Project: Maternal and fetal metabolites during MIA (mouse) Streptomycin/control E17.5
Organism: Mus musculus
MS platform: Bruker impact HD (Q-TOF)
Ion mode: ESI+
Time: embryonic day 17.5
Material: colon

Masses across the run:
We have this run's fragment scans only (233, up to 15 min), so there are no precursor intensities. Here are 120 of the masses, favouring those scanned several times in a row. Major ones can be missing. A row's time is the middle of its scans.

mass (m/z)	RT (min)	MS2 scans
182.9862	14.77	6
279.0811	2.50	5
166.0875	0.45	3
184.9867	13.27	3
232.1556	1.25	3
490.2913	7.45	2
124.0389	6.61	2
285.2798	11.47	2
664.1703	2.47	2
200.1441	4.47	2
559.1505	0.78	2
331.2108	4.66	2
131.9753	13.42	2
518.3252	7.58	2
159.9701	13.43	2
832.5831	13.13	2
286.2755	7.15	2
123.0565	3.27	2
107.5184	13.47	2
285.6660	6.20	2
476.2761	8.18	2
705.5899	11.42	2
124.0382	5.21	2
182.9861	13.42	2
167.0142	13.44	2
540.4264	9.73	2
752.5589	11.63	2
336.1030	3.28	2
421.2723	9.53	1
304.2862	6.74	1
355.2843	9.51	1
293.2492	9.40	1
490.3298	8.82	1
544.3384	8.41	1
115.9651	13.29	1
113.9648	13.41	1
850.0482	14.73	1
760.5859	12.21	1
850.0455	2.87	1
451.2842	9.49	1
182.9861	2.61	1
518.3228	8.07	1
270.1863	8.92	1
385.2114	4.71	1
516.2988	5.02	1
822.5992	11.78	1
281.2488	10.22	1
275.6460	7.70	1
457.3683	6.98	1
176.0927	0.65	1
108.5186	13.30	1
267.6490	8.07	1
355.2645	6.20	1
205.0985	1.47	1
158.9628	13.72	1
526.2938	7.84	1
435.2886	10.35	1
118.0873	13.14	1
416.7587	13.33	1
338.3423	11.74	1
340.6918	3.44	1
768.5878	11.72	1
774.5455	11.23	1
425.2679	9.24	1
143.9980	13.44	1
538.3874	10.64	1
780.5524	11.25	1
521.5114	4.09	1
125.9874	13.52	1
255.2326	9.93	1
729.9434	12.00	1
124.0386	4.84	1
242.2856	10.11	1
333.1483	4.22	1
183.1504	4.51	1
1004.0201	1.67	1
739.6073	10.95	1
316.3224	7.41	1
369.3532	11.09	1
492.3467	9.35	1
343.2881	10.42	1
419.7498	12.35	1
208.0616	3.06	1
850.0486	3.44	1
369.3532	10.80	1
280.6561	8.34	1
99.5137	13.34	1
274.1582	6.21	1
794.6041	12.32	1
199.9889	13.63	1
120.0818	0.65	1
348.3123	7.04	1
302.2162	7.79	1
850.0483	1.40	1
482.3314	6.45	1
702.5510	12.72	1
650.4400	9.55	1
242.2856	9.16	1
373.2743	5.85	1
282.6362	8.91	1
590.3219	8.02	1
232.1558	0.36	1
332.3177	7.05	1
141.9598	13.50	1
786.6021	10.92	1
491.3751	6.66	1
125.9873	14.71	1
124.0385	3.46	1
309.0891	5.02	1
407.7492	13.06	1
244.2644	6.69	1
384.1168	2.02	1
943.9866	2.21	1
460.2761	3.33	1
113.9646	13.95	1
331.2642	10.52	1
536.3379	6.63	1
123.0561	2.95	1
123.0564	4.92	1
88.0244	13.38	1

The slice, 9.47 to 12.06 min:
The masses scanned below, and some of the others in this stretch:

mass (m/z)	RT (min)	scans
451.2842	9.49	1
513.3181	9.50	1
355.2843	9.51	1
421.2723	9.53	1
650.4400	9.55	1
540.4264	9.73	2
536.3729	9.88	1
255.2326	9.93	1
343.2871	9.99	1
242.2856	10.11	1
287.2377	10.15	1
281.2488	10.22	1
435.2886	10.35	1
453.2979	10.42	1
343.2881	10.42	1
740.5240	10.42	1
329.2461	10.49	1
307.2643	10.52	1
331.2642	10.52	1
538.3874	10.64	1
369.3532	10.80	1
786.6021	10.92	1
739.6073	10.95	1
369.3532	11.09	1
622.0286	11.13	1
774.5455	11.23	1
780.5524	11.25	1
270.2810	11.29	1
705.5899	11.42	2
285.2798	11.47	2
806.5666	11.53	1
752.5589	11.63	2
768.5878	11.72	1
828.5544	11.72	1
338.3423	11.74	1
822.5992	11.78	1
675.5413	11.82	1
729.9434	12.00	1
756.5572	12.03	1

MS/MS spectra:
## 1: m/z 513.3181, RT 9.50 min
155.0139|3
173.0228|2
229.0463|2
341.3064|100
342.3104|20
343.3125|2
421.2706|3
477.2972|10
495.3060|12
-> [M+H]+ of LPG 18:0, C24H49O9P.
Annotated peaks:
495.3060: C24H48O8P+ (loss of H2O)
477.2972: C24H46O7P+ (loss of 2 H2O)
341.3064: C21H41O3+

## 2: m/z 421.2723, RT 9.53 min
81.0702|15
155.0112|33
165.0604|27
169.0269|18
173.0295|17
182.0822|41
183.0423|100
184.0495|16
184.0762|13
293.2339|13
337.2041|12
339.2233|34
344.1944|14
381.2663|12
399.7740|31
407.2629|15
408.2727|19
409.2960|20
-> Best ion formula, uncertain: C21H42O6P+. Another ion of the same compound would help confirm this. Some main peaks are unassigned, so the spectrum may be mixed.

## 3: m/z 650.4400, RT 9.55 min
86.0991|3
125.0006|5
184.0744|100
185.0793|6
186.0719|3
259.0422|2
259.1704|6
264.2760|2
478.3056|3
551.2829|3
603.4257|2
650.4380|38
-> Likely formula C33H64NO9P ([M+H]+, ion C33H65NO9P+). Likely class: Glycerophospholipids.
Annotated peaks:
650.4380: C33H65NO9P+ (precursor)
259.1704: C17H23O2+
184.0744: C5H15NO4P+
125.0006: C2H6O4P+

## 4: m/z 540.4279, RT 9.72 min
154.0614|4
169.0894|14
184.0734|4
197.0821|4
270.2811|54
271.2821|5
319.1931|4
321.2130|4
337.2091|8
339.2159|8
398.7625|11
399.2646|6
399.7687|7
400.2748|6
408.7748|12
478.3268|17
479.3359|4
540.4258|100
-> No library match. Formula candidates: C31H58NO6+, score 0.36.

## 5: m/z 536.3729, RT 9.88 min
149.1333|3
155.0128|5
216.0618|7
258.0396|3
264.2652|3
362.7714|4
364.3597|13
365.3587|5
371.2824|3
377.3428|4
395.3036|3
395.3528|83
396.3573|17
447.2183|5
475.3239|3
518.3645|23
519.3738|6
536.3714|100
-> lysophosphatidylethanolamine; LPE 22:1; C27H54NO7P; [M+H]+.
Annotated peaks:
536.3714: C27H55NO7P+ (precursor)
518.3645: C27H53NO6P+ (loss of H2O)
395.3528: C25H47O3+
377.3428: C25H45O2+
364.3597: C24H46NO+
149.1333: C11H17+

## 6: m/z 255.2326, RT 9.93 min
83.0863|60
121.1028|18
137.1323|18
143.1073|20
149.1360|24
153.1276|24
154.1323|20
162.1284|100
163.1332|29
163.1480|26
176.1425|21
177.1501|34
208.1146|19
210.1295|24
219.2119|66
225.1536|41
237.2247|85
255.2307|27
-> Ion formula C16H31O2+; adduct and structure open.

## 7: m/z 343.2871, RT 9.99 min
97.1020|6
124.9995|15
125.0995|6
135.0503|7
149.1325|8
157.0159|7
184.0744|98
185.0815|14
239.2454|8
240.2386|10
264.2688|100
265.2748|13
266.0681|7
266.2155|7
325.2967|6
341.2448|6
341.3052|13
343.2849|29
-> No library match. No formula scored well. Low-mass fragments fit 97.1020 C7H13+.

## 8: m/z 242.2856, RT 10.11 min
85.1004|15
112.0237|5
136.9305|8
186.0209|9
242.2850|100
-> Ion formula C16H36N+; adduct and structure open.

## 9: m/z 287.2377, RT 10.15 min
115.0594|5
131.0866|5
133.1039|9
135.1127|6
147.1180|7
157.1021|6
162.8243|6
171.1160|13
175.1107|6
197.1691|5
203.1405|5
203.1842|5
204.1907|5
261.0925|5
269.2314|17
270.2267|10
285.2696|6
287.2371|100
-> Ion formula C20H31O+; adduct and structure open.

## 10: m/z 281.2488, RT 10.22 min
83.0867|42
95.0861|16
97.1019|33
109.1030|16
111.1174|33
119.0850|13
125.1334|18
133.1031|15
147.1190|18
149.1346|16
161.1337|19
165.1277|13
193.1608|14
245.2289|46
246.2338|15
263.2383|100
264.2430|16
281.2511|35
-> Likely formula C18H32O2 ([M+H]+, ion C18H33O2+). Likely class: Fatty Acyls.
Annotated peaks:
281.2511: C18H33O2+ (precursor)
263.2383: C18H31O+ (loss of H2O)
245.2289: C18H29+ (loss of 2 H2O)
165.1277: C11H17O+
125.1334: C9H17+
119.0850: C9H11+
111.1174: C8H15+
97.1019: C7H13+
95.0861: C7H11+
83.0867: C6H11+

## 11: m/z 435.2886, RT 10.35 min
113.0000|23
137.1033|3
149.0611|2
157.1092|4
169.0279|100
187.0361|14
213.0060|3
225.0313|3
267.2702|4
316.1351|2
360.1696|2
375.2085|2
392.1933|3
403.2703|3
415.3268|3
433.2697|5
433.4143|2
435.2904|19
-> Ion formula C22H44O6P+; adduct and structure open. A better scan would help confirm this.

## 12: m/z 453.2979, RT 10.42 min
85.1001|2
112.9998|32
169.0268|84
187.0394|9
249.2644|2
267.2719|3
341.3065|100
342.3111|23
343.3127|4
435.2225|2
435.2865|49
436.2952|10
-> Tentatively CCCCCCCCCCCCCCCCCC(=O)OCC(O)COP(=O)(O)OC or a related isomer (C22H45O7P, [M+H]+). Likely class: Glycerophospholipids.
Annotated peaks:
435.2865: C22H44O6P+ (loss of H2O)
341.3065: C21H41O3+
169.0268: C4H10O5P+
112.9998: CH6O4P+
Structure candidates for C22H45O7P [M+H]+, most likely first:
CCCCCCCCCCCCCCCCCC(=O)OCC(O)COP(=O)(O)OC, p=0.38
CCCCCCCCCCCCCCCCCC(=O)OC(CO)COP(=O)(O)OC (in silico), p=0.03
something else, p=0.59

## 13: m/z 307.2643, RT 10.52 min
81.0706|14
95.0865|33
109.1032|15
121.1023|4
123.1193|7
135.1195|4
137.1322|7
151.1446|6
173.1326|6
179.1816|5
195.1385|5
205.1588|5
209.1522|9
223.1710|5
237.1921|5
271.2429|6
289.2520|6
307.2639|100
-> Likely formula C20H34O2 ([M+H]+, ion C20H35O2+).
Annotated peaks:
307.2639: C20H35O2+ (precursor)
289.2520: C20H33O+ (loss of H2O)
271.2429: C20H31+ (loss of 2 H2O)
223.1710: C14H23O2+ (loss of C6H12)
205.1588: C14H21O+
195.1385: C12H19O2+
137.1322: C10H17+
121.1023: C9H13+
95.0865: C7H11+
81.0706: C6H9+

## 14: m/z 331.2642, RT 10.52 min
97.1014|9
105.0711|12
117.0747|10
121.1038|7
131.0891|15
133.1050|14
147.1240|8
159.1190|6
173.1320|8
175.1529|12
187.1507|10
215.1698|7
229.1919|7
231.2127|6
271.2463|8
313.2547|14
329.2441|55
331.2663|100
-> Ion formula C22H35O2+; adduct and structure open.

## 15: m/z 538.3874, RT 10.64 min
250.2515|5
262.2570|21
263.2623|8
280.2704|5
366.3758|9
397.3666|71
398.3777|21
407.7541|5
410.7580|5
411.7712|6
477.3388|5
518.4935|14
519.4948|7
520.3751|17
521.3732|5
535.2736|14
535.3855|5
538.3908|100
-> lysophosphatidylethanolamine; LPE 22:0; C27H56NO7P; [M+H]+. Branching and the place of the chain on the backbone are not determined.
Annotated peaks:
538.3908: C27H57NO7P+ (precursor)
520.3751: C27H55NO6P+ (loss of H2O)
477.3388: C25H50O6P+ (loss of C2H7NO)
397.3666: C25H49O3+
366.3758: C24H48NO+
250.2515: C17H32N+

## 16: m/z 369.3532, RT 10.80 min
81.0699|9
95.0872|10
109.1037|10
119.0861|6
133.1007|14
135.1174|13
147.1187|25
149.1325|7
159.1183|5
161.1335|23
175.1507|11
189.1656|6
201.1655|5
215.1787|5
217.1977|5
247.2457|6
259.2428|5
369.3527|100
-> Ion formula C27H45+; adduct and structure open. Likely class: Steroids and steroid derivatives.
Annotated peaks:
369.3527: C27H45+ (precursor)
259.2428: C19H31+
215.1787: C16H23+
201.1655: C15H21+
189.1656: C14H21+
161.1335: C12H17+
159.1183: C12H15+
149.1325: C11H17+
135.1174: C10H15+
133.1007: C10H13+
119.0861: C9H11+
81.0699: C6H9+

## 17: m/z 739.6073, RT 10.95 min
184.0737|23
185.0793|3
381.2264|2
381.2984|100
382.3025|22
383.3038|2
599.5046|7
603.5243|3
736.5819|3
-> Ion formula C42H84NaO8+; adduct and structure open.

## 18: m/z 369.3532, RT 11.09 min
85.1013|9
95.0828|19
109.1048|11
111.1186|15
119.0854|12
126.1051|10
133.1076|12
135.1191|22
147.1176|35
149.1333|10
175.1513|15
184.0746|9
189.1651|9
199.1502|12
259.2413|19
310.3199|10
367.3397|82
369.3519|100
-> Best ion formula, uncertain: C27H45+.

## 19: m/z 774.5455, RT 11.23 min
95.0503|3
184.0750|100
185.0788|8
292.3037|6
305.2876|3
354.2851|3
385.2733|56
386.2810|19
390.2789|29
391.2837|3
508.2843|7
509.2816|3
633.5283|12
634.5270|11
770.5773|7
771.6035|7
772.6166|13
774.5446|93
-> Ion formula C45H77NO7P+; adduct and structure open. Likely class: Glycerophospholipids.
Annotated peaks:
774.5446: C45H77NO7P+ (precursor)
633.5283: C43H69O3+
508.2843: C27H43NO6P+
386.2810: C21H41NO3P+

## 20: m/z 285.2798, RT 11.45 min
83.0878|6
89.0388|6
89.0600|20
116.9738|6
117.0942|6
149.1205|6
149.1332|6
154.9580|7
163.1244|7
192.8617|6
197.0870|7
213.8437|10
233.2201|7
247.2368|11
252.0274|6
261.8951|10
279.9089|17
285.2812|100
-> Best ion formula, uncertain: C18H37O2+.

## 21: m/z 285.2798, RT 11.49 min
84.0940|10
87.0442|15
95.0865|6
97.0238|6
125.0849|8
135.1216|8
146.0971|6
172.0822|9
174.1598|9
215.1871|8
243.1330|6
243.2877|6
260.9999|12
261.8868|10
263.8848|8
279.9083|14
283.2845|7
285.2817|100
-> Best ion formula, uncertain: C18H37O2+.

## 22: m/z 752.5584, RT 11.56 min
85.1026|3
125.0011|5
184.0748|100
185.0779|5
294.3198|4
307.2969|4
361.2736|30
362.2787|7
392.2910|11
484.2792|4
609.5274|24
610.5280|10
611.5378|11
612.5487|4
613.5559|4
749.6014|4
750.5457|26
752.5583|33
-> Best ion formula, uncertain: C43H79NO7P+.
Annotated peaks:
752.5583: C43H79NO7P+ (precursor)
612.5487: C37H75NO3P+
611.5378: C41H71O3+
392.2910: C20H43NO4P+
361.2736: C23H37O3+
125.0011: C2H6O4P+

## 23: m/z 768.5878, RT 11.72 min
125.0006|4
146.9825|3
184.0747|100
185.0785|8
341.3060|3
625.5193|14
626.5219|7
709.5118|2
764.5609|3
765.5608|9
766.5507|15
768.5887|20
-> [M+H]+ of PC O-36:4, C44H82NO7P.
Annotated peaks:
768.5887: C44H83NO7P+ (precursor)
125.0006: C2H6O4P+

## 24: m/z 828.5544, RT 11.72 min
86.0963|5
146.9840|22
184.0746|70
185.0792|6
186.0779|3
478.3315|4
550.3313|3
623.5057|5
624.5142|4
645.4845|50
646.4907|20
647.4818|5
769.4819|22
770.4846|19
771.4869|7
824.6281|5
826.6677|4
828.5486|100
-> Best ion formula, uncertain: C46H80NNaO8P+. Likely class: Glycerophospholipids.
Annotated peaks:
828.5486: C46H80NNaO8P+ (precursor)
769.4819: C43H71NaO8P+ (loss of C3H9N)
146.9840: C4H4O4P+
86.0963: C5H12N+

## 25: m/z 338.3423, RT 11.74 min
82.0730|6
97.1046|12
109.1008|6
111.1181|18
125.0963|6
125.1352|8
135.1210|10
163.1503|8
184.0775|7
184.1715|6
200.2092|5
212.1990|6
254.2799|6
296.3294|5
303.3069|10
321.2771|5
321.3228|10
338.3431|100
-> Probably FA 22:1 amide, C22H43NO, as [M+H]+.

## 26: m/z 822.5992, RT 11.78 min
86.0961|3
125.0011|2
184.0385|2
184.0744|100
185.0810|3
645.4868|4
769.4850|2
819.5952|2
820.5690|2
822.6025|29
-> Ion formula C47H85NO8P+; adduct and structure open. Likely class: Glycerophospholipids.
Annotated peaks:
822.6025: C47H85NO8P+ (precursor)
645.4868: C36H70O7P+
184.0744: C5H15NO4P+

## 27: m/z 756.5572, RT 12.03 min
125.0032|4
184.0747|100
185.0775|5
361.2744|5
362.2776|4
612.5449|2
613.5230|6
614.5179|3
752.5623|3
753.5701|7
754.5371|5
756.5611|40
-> Fragments are those of a phosphatidylcholine. Mass fits PC 34:3, C42H78NO8P, as [M+H]+.
Annotated peaks:
756.5611: C42H79NO8P+ (precursor)
613.5230: C40H69O4+
361.2744: C23H37O3+

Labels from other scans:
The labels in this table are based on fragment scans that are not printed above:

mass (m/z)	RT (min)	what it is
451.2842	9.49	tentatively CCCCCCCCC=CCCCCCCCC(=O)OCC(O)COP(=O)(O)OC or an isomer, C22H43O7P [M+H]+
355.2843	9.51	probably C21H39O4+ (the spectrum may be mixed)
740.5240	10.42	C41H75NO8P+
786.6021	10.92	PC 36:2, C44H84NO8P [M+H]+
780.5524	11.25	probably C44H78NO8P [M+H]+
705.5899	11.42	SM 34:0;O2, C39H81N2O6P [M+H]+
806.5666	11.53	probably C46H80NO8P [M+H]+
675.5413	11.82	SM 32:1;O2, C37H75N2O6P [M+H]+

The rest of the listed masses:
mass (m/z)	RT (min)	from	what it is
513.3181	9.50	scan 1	LPG 18:0, C24H49O9P [M+H]+
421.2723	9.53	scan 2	tentatively C21H42O6P+ (the spectrum may be mixed)
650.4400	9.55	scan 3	probably C33H64NO9P [M+H]+
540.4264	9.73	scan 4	unlabelled
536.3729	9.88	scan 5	LPE 22:1, C27H54NO7P [M+H]+
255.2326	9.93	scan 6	probably C16H31O2+
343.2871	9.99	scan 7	unlabelled
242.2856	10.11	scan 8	probably C16H36N+
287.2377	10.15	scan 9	probably C20H31O+
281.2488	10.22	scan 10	probably C18H32O2 [M+H]+
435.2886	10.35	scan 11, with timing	probably [M+H-H2O]+ of the molecule that gives 453.2979 (tentatively CCCCCCCCCCCCCCCCCC(=O)OCC(O)COP(=O)(O)OC or an isomer)
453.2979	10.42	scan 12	tentatively CCCCCCCCCCCCCCCCCC(=O)OCC(O)COP(=O)(O)OC or an isomer, C22H45O7P [M+H]+
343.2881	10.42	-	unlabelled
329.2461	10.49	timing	probably [M+Na]+ of the molecule that gives 307.2643 (C20H34O2)
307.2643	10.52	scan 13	probably C20H34O2 [M+H]+
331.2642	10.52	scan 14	probably C22H35O2+
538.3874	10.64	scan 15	LPE 22:0, C27H56NO7P [M+H]+
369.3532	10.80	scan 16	C27H45+
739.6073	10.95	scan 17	C42H84NaO8+
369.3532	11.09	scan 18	tentatively C27H45+
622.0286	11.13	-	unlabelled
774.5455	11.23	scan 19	C45H77NO7P+
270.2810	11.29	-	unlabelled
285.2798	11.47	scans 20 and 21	tentatively C18H37O2+
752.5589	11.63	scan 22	tentatively C43H79NO7P+
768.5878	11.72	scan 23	PC O-36:4, C44H82NO7P [M+H]+
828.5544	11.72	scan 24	tentatively C46H80NNaO8P+
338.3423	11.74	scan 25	likely FA 22:1 amide, C22H43NO [M+H]+, usually a lab contaminant
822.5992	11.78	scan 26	C47H85NO8P+
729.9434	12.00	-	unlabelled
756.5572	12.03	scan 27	PC 34:3, C42H78NO8P [M+H]+

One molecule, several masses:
- At 10.42 min, 2 masses probably come from one molecule, tentatively CCCCCCCCCCCCCCCCCC(=O)OCC(O)COP(=O)(O)OC or an isomer (C22H45O7P): 453.2979 [M+H]+ and 435.2886 [M+H-H2O]+.
- At 10.52 min, 2 masses probably come from one molecule, C20H34O2: 307.2643 [M+H]+ and 329.2461 [M+Na]+.